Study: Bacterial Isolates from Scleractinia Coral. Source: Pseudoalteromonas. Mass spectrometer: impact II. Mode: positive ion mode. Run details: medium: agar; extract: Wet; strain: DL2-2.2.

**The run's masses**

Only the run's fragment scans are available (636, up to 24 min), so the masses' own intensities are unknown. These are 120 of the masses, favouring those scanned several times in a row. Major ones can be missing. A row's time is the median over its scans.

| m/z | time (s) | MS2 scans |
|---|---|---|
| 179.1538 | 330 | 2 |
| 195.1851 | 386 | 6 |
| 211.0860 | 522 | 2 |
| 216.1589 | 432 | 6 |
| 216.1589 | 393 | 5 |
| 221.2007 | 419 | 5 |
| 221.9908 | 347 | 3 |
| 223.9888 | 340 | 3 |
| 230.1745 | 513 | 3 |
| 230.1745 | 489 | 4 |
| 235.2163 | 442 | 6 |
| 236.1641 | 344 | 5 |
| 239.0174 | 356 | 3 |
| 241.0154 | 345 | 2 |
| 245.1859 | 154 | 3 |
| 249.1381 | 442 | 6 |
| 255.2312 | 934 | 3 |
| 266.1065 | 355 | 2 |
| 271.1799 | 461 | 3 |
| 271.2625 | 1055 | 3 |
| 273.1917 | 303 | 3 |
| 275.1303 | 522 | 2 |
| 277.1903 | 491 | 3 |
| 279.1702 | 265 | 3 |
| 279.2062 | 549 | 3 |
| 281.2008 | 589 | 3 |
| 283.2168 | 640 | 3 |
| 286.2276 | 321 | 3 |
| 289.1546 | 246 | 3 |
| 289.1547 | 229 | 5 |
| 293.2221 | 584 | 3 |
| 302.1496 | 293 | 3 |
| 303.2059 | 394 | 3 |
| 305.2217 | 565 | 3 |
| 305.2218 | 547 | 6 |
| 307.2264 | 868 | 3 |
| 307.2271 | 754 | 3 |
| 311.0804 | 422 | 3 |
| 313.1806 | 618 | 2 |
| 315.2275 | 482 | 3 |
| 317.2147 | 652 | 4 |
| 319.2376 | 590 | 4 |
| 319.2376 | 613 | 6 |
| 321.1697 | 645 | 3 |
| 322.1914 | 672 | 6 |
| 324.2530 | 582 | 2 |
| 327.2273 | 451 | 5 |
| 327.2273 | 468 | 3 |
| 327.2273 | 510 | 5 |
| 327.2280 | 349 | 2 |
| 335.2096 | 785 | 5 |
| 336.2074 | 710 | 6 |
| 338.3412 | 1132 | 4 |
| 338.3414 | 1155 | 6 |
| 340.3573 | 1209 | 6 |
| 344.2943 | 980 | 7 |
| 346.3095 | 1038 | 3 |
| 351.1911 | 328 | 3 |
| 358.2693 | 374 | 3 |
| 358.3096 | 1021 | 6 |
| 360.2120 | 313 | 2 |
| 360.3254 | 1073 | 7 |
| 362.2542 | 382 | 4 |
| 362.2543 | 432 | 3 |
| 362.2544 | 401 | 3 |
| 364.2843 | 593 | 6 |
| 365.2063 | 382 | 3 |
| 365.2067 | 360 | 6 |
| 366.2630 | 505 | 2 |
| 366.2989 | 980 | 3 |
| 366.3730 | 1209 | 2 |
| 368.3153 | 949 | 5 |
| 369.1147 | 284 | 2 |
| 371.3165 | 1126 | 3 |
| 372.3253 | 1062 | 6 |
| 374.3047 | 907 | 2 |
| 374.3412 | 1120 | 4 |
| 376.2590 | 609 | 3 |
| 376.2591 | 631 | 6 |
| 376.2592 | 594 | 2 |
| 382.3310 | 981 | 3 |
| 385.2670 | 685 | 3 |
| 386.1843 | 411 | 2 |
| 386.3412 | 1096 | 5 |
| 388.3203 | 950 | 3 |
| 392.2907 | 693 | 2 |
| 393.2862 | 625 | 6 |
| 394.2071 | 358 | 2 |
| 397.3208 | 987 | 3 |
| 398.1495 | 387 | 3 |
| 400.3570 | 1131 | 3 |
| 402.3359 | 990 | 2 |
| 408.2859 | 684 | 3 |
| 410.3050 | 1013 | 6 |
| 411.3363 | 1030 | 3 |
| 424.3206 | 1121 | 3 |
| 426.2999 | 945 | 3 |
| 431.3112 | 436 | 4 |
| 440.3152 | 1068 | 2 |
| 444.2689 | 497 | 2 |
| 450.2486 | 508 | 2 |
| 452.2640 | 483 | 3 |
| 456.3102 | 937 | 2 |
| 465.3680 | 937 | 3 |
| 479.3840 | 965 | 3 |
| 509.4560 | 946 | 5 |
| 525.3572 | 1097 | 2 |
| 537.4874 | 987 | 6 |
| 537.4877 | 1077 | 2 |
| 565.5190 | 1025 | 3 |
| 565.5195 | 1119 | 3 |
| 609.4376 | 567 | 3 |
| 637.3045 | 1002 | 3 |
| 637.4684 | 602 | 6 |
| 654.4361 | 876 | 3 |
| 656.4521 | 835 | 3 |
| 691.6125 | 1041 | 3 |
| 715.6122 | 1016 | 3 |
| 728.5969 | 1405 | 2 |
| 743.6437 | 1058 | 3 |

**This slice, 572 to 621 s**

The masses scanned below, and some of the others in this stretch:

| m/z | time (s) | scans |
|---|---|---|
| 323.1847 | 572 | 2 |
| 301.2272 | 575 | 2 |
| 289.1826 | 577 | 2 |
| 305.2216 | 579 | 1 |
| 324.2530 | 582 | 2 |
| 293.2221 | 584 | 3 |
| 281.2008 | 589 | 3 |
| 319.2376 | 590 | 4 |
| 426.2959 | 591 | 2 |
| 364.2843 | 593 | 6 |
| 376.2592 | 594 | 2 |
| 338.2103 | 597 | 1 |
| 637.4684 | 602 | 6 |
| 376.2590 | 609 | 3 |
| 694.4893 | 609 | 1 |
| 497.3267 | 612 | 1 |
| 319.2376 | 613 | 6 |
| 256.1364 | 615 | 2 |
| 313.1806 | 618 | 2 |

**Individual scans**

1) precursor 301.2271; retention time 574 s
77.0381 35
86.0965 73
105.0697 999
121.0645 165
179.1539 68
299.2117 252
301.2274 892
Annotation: Ion C19H29N2O+, likely [M+H]+ of C19H28N2O; structure open. Confidence 0.93.
Peak formulas, by exact mass:
86.0965: C5H12N+
105.0697: C8H9+
121.0645: C8H9O+
179.1539: C11H19N2+
301.2274: C19H29N2O+ (precursor)
Chance of each structure for C19H28N2O [M+H]+:
CCC12CN3CC(CC)(CN(C1)C3c1ccc(C)cc1)C2O (0.06)
CCC12CN3CC(CC)(CN(C1)C3c1ccccc1C)C2O (0.05)
CCC12CN3CC(CC)(CN(C1)C3c1cccc(C)c1)C2O (0.03)
not listed (0.86)

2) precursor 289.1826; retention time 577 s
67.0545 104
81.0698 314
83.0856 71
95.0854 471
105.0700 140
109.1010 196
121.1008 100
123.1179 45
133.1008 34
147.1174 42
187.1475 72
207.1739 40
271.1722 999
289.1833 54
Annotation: Ion C15H29O3S+, likely [M+H]+ of C15H28O3S; structure open. Confidence 0.82.
Peak formulas, by exact mass:
67.0545: C5H7+
81.0698: C6H9+
83.0856: C6H11+
95.0854: C7H11+
105.0700: C8H9+
109.1010: C8H13+
121.1008: C9H13+
147.1174: C11H15+
187.1475: C14H19+
207.1739: C14H23O+
271.1722: C15H27O2S+
289.1833: C15H29O3S+ (precursor)

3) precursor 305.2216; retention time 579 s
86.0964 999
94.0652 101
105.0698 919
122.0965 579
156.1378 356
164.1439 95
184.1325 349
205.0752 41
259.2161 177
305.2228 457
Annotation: Ion C18H29N2O2+, likely [M+H]+ of C18H28N2O2; structure open. Confidence 0.98. Class: Carboxylic acids and derivatives.
Peak formulas, by exact mass:
86.0964: C5H12N+
94.0652: C6H8N+
105.0698: C8H9+
122.0965: C8H12N+
156.1378: C9H18NO+
164.1439: C11H18N+
184.1325: C10H18NO2+
259.2161: C17H27N2+
305.2228: C18H29N2O2+ (precursor)
Chance of each structure for C18H28N2O2 [M+H]+:
2-(butanoylamino)-4-methyl-N-(2-phenylethyl)pentanamide, CCCC(=O)NC(CC(C)C)C(=O)NCCc1ccccc1 (0.13)
CCCC(=O)NC(C(=O)NCCc1ccccc1)C(C)CC (in silico) (0.04)
not listed (0.83)

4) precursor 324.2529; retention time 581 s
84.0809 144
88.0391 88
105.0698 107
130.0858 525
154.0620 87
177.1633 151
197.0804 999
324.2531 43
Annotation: Tentative composition C19H34NO3+. Some main peaks are unassigned, so the spectrum may be mixed.

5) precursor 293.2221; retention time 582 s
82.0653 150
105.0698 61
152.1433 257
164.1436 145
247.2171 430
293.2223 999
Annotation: Ion formula C17H29N2O2+; adduct and structure open. Confidence 0.99.
Peak formulas, by exact mass:
82.0653: C5H8N+
105.0698: C8H9+
152.1433: C10H18N+
164.1436: C11H18N+
247.2171: C16H27N2+
293.2223: C17H29N2O2+ (precursor)

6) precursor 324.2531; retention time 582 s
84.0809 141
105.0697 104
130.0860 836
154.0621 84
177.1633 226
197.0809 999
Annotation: Tentative composition C19H34NO3+. Confidence 0.80.
Peak formulas, by exact mass:
84.0809: C5H10N+
105.0697: C8H9+
130.0860: C6H12NO2+
177.1633: C13H21+

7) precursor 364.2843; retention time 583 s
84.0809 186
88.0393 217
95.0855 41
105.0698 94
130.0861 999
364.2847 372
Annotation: Ion formula C22H38NO3+; adduct and structure open. Confidence 0.99.
Peak formulas, by exact mass:
84.0809: C5H10N+
88.0393: C3H6NO2+
95.0855: C7H11+
105.0698: C8H9+
130.0861: C6H12NO2+
364.2847: C22H38NO3+ (precursor)

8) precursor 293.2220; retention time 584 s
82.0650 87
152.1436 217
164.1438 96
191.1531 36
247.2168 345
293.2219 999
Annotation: Ion formula C17H29N2O2+; adduct and structure open. Confidence 0.99.
Peak formulas, by exact mass:
82.0650: C5H8N+
152.1436: C10H18N+
164.1438: C11H18N+
191.1531: C12H19N2+
247.2168: C16H27N2+
293.2219: C17H29N2O2+ (precursor)

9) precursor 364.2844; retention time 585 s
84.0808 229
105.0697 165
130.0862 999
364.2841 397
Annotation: Ion formula C22H38NO3+; adduct and structure open. Confidence 0.99.
Peak formulas, by exact mass:
84.0808: C5H10N+
105.0697: C8H9+
130.0862: C6H12NO2+
364.2841: C22H38NO3+ (precursor)

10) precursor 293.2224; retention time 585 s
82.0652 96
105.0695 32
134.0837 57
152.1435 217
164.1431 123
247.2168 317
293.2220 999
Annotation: Ion formula C17H29N2O2+; adduct and structure open. Confidence 0.98.
Peak formulas, by exact mass:
82.0652: C5H8N+
105.0695: C8H9+
134.0837: C8H10N2+•
152.1435: C10H18N+
164.1431: C11H18N+
247.2168: C16H27N2+
293.2220: C17H29N2O2+ (precursor)

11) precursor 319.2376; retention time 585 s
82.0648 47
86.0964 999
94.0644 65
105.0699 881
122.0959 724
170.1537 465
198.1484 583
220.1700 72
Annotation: Ion C19H31N2O2+, likely [M+H]+ of C19H30N2O2; structure open. Confidence 0.99.
Peak formulas, by exact mass:
82.0648: C5H8N+
86.0964: C5H12N+
94.0644: C6H8N+
105.0699: C8H9+
122.0959: C8H12N+
170.1537: C10H20NO+
198.1484: C11H20NO2+
220.1700: C14H22NO+

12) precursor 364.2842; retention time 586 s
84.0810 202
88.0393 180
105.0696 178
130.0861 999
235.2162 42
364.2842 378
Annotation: Ion formula C22H38NO3+; adduct and structure open. Confidence 0.99.
Peak formulas, by exact mass:
84.0810: C5H10N+
88.0393: C3H6NO2+
105.0696: C8H9+
130.0861: C6H12NO2+
364.2842: C22H38NO3+ (precursor)

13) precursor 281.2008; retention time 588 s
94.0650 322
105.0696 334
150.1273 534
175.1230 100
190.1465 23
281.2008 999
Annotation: Ion C19H25N2+, likely [M+H]+ of C19H24N2; structure open. Confidence 0.92.
Peak formulas, by exact mass:
94.0650: C6H8N+
105.0696: C8H9+
150.1273: C10H16N+
175.1230: C11H15N2+
281.2008: C19H25N2+ (precursor)

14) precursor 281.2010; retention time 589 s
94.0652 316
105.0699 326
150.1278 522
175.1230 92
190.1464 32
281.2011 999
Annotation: Ion C19H25N2+, likely [M+H]+ of C19H24N2; structure open. Confidence 0.92.
Peak formulas, by exact mass:
94.0652: C6H8N+
105.0699: C8H9+
150.1278: C10H16N+
175.1230: C11H15N2+
281.2011: C19H25N2+ (precursor)

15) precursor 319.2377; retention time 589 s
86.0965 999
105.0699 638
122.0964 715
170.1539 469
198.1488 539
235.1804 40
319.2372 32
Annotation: Ion C19H31N2O2+, likely [M+H]+ of C19H30N2O2; structure open. Confidence 0.99.
Peak formulas, by exact mass:
86.0965: C5H12N+
105.0699: C8H9+
122.0964: C8H12N+
170.1539: C10H20NO+
198.1488: C11H20NO2+
319.2372: C19H31N2O2+ (precursor)

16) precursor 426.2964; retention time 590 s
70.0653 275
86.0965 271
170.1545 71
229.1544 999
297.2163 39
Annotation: Ion C22H40N3O5+, likely [M+H]+ of C22H39N3O5; structure open. Confidence 0.98.
Peak formulas, by exact mass:
70.0653: C4H8N+
86.0965: C5H12N+
170.1545: C10H20NO+
229.1544: C11H21N2O3+

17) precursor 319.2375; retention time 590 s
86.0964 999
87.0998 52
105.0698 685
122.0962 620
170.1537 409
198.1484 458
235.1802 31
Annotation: Ion formula C19H31N2O2+; adduct and structure open. Confidence 1.00.
Peak formulas, by exact mass:
86.0964: C5H12N+
105.0698: C8H9+
122.0962: C8H12N+
170.1537: C10H20NO+
198.1484: C11H20NO2+

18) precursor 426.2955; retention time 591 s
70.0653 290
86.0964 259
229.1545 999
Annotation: Ion C22H40N3O5+, likely [M+H]+ of C22H39N3O5; structure open. Confidence 0.98.
Peak formulas, by exact mass:
70.0653: C4H8N+
86.0964: C5H12N+
229.1545: C11H21N2O3+

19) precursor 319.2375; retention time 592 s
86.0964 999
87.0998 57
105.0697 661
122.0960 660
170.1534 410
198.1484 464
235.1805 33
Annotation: Ion formula C19H31N2O2+; adduct and structure open. Confidence 1.00.
Peak formulas, by exact mass:
86.0964: C5H12N+
105.0697: C8H9+
122.0960: C8H12N+
170.1534: C10H20NO+
198.1484: C11H20NO2+

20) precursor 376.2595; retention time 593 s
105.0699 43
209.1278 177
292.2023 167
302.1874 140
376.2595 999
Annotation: Ion C21H34N3O3+, likely [M+H]+ of C21H33N3O3; structure open. Confidence 0.85.
Peak formulas, by exact mass:
105.0699: C8H9+
209.1278: C11H17N2O2+
292.2023: C16H26N3O2+
302.1874: C19H26O3+•
376.2595: C21H34N3O3+ (precursor)
Chance of each structure for C21H33N3O3 [M+H]+:
CC(C)(C)C(=O)Nc1cc(NC(=O)C(C)(C)C)cc(NC(=O)C(C)(C)C)c1 (0.45)
N-[3,5-bis(2-methylbutanoylamino)phenyl]-2-methylbutanamide, CCC(C)C(=O)Nc1cc(NC(=O)C(C)CC)cc(NC(=O)C(C)CC)c1 (0.07)
CC(C)(C)C(=O)Nc1ccc(NC(=O)C(C)(C)C)c(NC(=O)C(C)(C)C)c1 (0.04)
N-[3,5-bis(3-methylbutanoylamino)phenyl]-3-methylbutanamide, CC(C)CC(=O)Nc1cc(NC(=O)CC(C)C)cc(NC(=O)CC(C)C)c1 (0.04)
not listed (0.40)

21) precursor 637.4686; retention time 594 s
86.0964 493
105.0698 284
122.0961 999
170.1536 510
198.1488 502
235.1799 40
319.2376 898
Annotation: Ion formula C38H61N4O4+; adduct and structure open. Confidence 0.99.
Peak formulas, by exact mass:
86.0964: C5H12N+
105.0698: C8H9+
122.0961: C8H12N+
170.1536: C10H20NO+
198.1488: C11H20NO2+
319.2376: C19H31N2O2+

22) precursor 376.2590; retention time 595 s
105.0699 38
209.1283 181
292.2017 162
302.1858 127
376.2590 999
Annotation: Ion C21H34N3O3+, likely [M+H]+ of C21H33N3O3; structure open. Confidence 0.85.
Peak formulas, by exact mass:
105.0699: C8H9+
209.1283: C11H17N2O2+
292.2017: C16H26N3O2+
302.1858: C17H24N3O2+
376.2590: C21H34N3O3+ (precursor)
Chance of each structure for C21H33N3O3 [M+H]+:
CC(C)(C)C(=O)Nc1cc(NC(=O)C(C)(C)C)cc(NC(=O)C(C)(C)C)c1 (0.45)
N-[3,5-bis(2-methylbutanoylamino)phenyl]-2-methylbutanamide, CCC(C)C(=O)Nc1cc(NC(=O)C(C)CC)cc(NC(=O)C(C)CC)c1 (0.07)
CC(C)(C)C(=O)Nc1ccc(NC(=O)C(C)(C)C)c(NC(=O)C(C)(C)C)c1 (0.04)
N-[3,5-bis(3-methylbutanoylamino)phenyl]-3-methylbutanamide, CC(C)CC(=O)Nc1cc(NC(=O)CC(C)C)cc(NC(=O)CC(C)C)c1 (0.04)
not listed (0.40)

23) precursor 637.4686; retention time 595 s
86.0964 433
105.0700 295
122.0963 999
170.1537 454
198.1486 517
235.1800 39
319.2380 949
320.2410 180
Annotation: Ion formula C38H61N4O4+; adduct and structure open. Confidence 0.99.
Peak formulas, by exact mass:
86.0964: C5H12N+
105.0700: C8H9+
122.0963: C8H12N+
170.1537: C10H20NO+
198.1486: C11H20NO2+
319.2380: C19H31N2O2+

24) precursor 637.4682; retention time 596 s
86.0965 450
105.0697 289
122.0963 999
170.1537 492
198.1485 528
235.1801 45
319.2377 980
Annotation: Ion formula C38H61N4O4+; adduct and structure open. Confidence 0.99.
Peak formulas, by exact mass:
86.0965: C5H12N+
105.0697: C8H9+
122.0963: C8H12N+
170.1537: C10H20NO+
198.1485: C11H20NO2+
235.1801: C14H23N2O+
319.2377: C19H31N2O2+

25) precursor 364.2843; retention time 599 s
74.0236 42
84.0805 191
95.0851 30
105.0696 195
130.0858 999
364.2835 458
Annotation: Ion formula C22H38NO3+; adduct and structure open. Confidence 0.99.
Peak formulas, by exact mass:
74.0236: C2H4NO2+
84.0805: C5H10N+
105.0696: C8H9+
130.0858: C6H12NO2+
364.2835: C22H38NO3+ (precursor)

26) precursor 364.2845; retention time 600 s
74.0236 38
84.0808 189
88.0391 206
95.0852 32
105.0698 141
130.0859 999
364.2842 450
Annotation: Ion formula C22H38NO3+; adduct and structure open. Confidence 0.99.
Peak formulas, by exact mass:
84.0808: C5H10N+
88.0391: C3H6NO2+
105.0698: C8H9+
130.0859: C6H12NO2+
364.2842: C22H38NO3+ (precursor)

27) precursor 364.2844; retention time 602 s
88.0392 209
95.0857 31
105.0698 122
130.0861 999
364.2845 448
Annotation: Ion formula C22H38NO3+; adduct and structure open. Confidence 0.99.
Peak formulas, by exact mass:
88.0392: C3H6NO2+
105.0698: C8H9+
130.0861: C6H12NO2+
364.2845: C22H38NO3+ (precursor)

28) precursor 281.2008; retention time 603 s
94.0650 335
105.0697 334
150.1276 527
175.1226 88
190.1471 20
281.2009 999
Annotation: Ion C19H25N2+, likely [M+H]+ of C19H24N2; structure open. Confidence 0.92.
Peak formulas, by exact mass:
94.0650: C6H8N+
105.0697: C8H9+
150.1276: C10H16N+
175.1226: C11H15N2+
281.2009: C19H25N2+ (precursor)

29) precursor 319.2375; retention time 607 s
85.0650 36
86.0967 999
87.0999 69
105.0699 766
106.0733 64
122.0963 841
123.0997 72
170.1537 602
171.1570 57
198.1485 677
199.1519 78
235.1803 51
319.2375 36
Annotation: Ion formula C19H31N2O2+; adduct and structure open. Confidence 1.00.
Peak formulas, by exact mass:
86.0967: C5H12N+
105.0699: C8H9+
122.0963: C8H12N+
170.1537: C10H20NO+
198.1485: C11H20NO2+
235.1803: C14H23N2O+
319.2375: C19H31N2O2+ (precursor)

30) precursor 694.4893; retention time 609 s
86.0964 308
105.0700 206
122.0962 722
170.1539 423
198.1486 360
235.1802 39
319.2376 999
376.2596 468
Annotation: Fragments with one fitting formula: 170.1539 C10H20NO+, 122.0962 C8H12N+, 105.0700 C8H9+, 86.0964 C5H12N+. Possible markers: 86.0964 (leucine or isoleucine immonium). Formula: undetermined. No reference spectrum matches.

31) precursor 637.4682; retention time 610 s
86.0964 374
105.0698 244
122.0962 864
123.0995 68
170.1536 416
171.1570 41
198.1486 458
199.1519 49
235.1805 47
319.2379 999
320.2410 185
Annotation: Ion formula C38H61N4O4+; adduct and structure open. Confidence 0.99.
Peak formulas, by exact mass:
86.0964: C5H12N+
105.0698: C8H9+
122.0962: C8H12N+
170.1536: C10H20NO+
198.1486: C11H20NO2+
235.1805: C14H23N2O+
319.2379: C19H31N2O2+

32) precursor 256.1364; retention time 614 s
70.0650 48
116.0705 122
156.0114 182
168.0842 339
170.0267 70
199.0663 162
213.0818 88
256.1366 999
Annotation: Ion C13H22NO2S+, likely [M+H]+ of C13H21NO2S; structure open. Confidence 0.88.
Peak formulas, by exact mass:
70.0650: C4H8N+
116.0705: C5H10NO2+
156.0114: C6H6NO2S+
168.0842: C9H14NS+
170.0267: C7H8NO2S+
199.0663: C9H13NO2S+•
213.0818: C10H15NO2S+•
256.1366: C13H22NO2S+ (precursor)
Chance of each structure for C13H21NO2S [M+H]+:
5-(dibutylamino)thiophene-2-carboxylic acid, CCCCN(CCCC)c1ccc(C(=O)O)s1 (0.18)
4-(dibutylamino)thiophene-2-carboxylic acid, CCCCN(CCCC)c1csc(C(=O)O)c1 (0.13)
not listed (0.69)

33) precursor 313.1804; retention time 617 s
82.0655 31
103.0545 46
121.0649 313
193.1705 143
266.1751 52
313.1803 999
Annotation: Fragments with one fitting formula: 121.0649 C8H9O+, 103.0545 C8H7+, 82.0655 C5H8N+. Formula: undetermined. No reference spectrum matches.

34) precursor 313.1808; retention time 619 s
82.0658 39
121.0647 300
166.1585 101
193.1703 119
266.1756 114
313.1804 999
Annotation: Fragments with one fitting formula: 121.0647 C8H9O+. Formula: undetermined. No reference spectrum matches.

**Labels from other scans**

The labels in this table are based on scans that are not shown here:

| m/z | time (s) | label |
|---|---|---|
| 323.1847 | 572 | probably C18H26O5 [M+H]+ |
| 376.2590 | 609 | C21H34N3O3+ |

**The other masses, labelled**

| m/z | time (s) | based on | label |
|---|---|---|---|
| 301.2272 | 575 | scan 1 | probably C19H28N2O [M+H]+ |
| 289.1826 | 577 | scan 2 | probably C15H28O3S [M+H]+ |
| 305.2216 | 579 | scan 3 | probably C18H28N2O2 [M+H]+ |
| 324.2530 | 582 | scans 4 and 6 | tentatively C19H34NO3+ (the spectrum may be mixed) |
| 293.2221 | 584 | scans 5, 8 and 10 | C17H29N2O2+ |
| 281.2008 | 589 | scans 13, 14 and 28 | probably C19H24N2 [M+H]+ |
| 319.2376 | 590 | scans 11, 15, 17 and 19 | probably C19H30N2O2 [M+H]+ |
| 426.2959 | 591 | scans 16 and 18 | probably C22H39N3O5 [M+H]+ |
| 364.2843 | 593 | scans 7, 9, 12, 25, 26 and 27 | C22H38NO3+ |
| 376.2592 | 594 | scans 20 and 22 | probably C21H33N3O3 [M+H]+ |
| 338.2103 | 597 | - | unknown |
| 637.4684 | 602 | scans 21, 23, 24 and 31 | C38H61N4O4+ |
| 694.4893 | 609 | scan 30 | unknown |
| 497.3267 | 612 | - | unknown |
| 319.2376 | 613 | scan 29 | C19H31N2O2+ |
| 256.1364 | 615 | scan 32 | probably C13H21NO2S [M+H]+ |
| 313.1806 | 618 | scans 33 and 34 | unknown |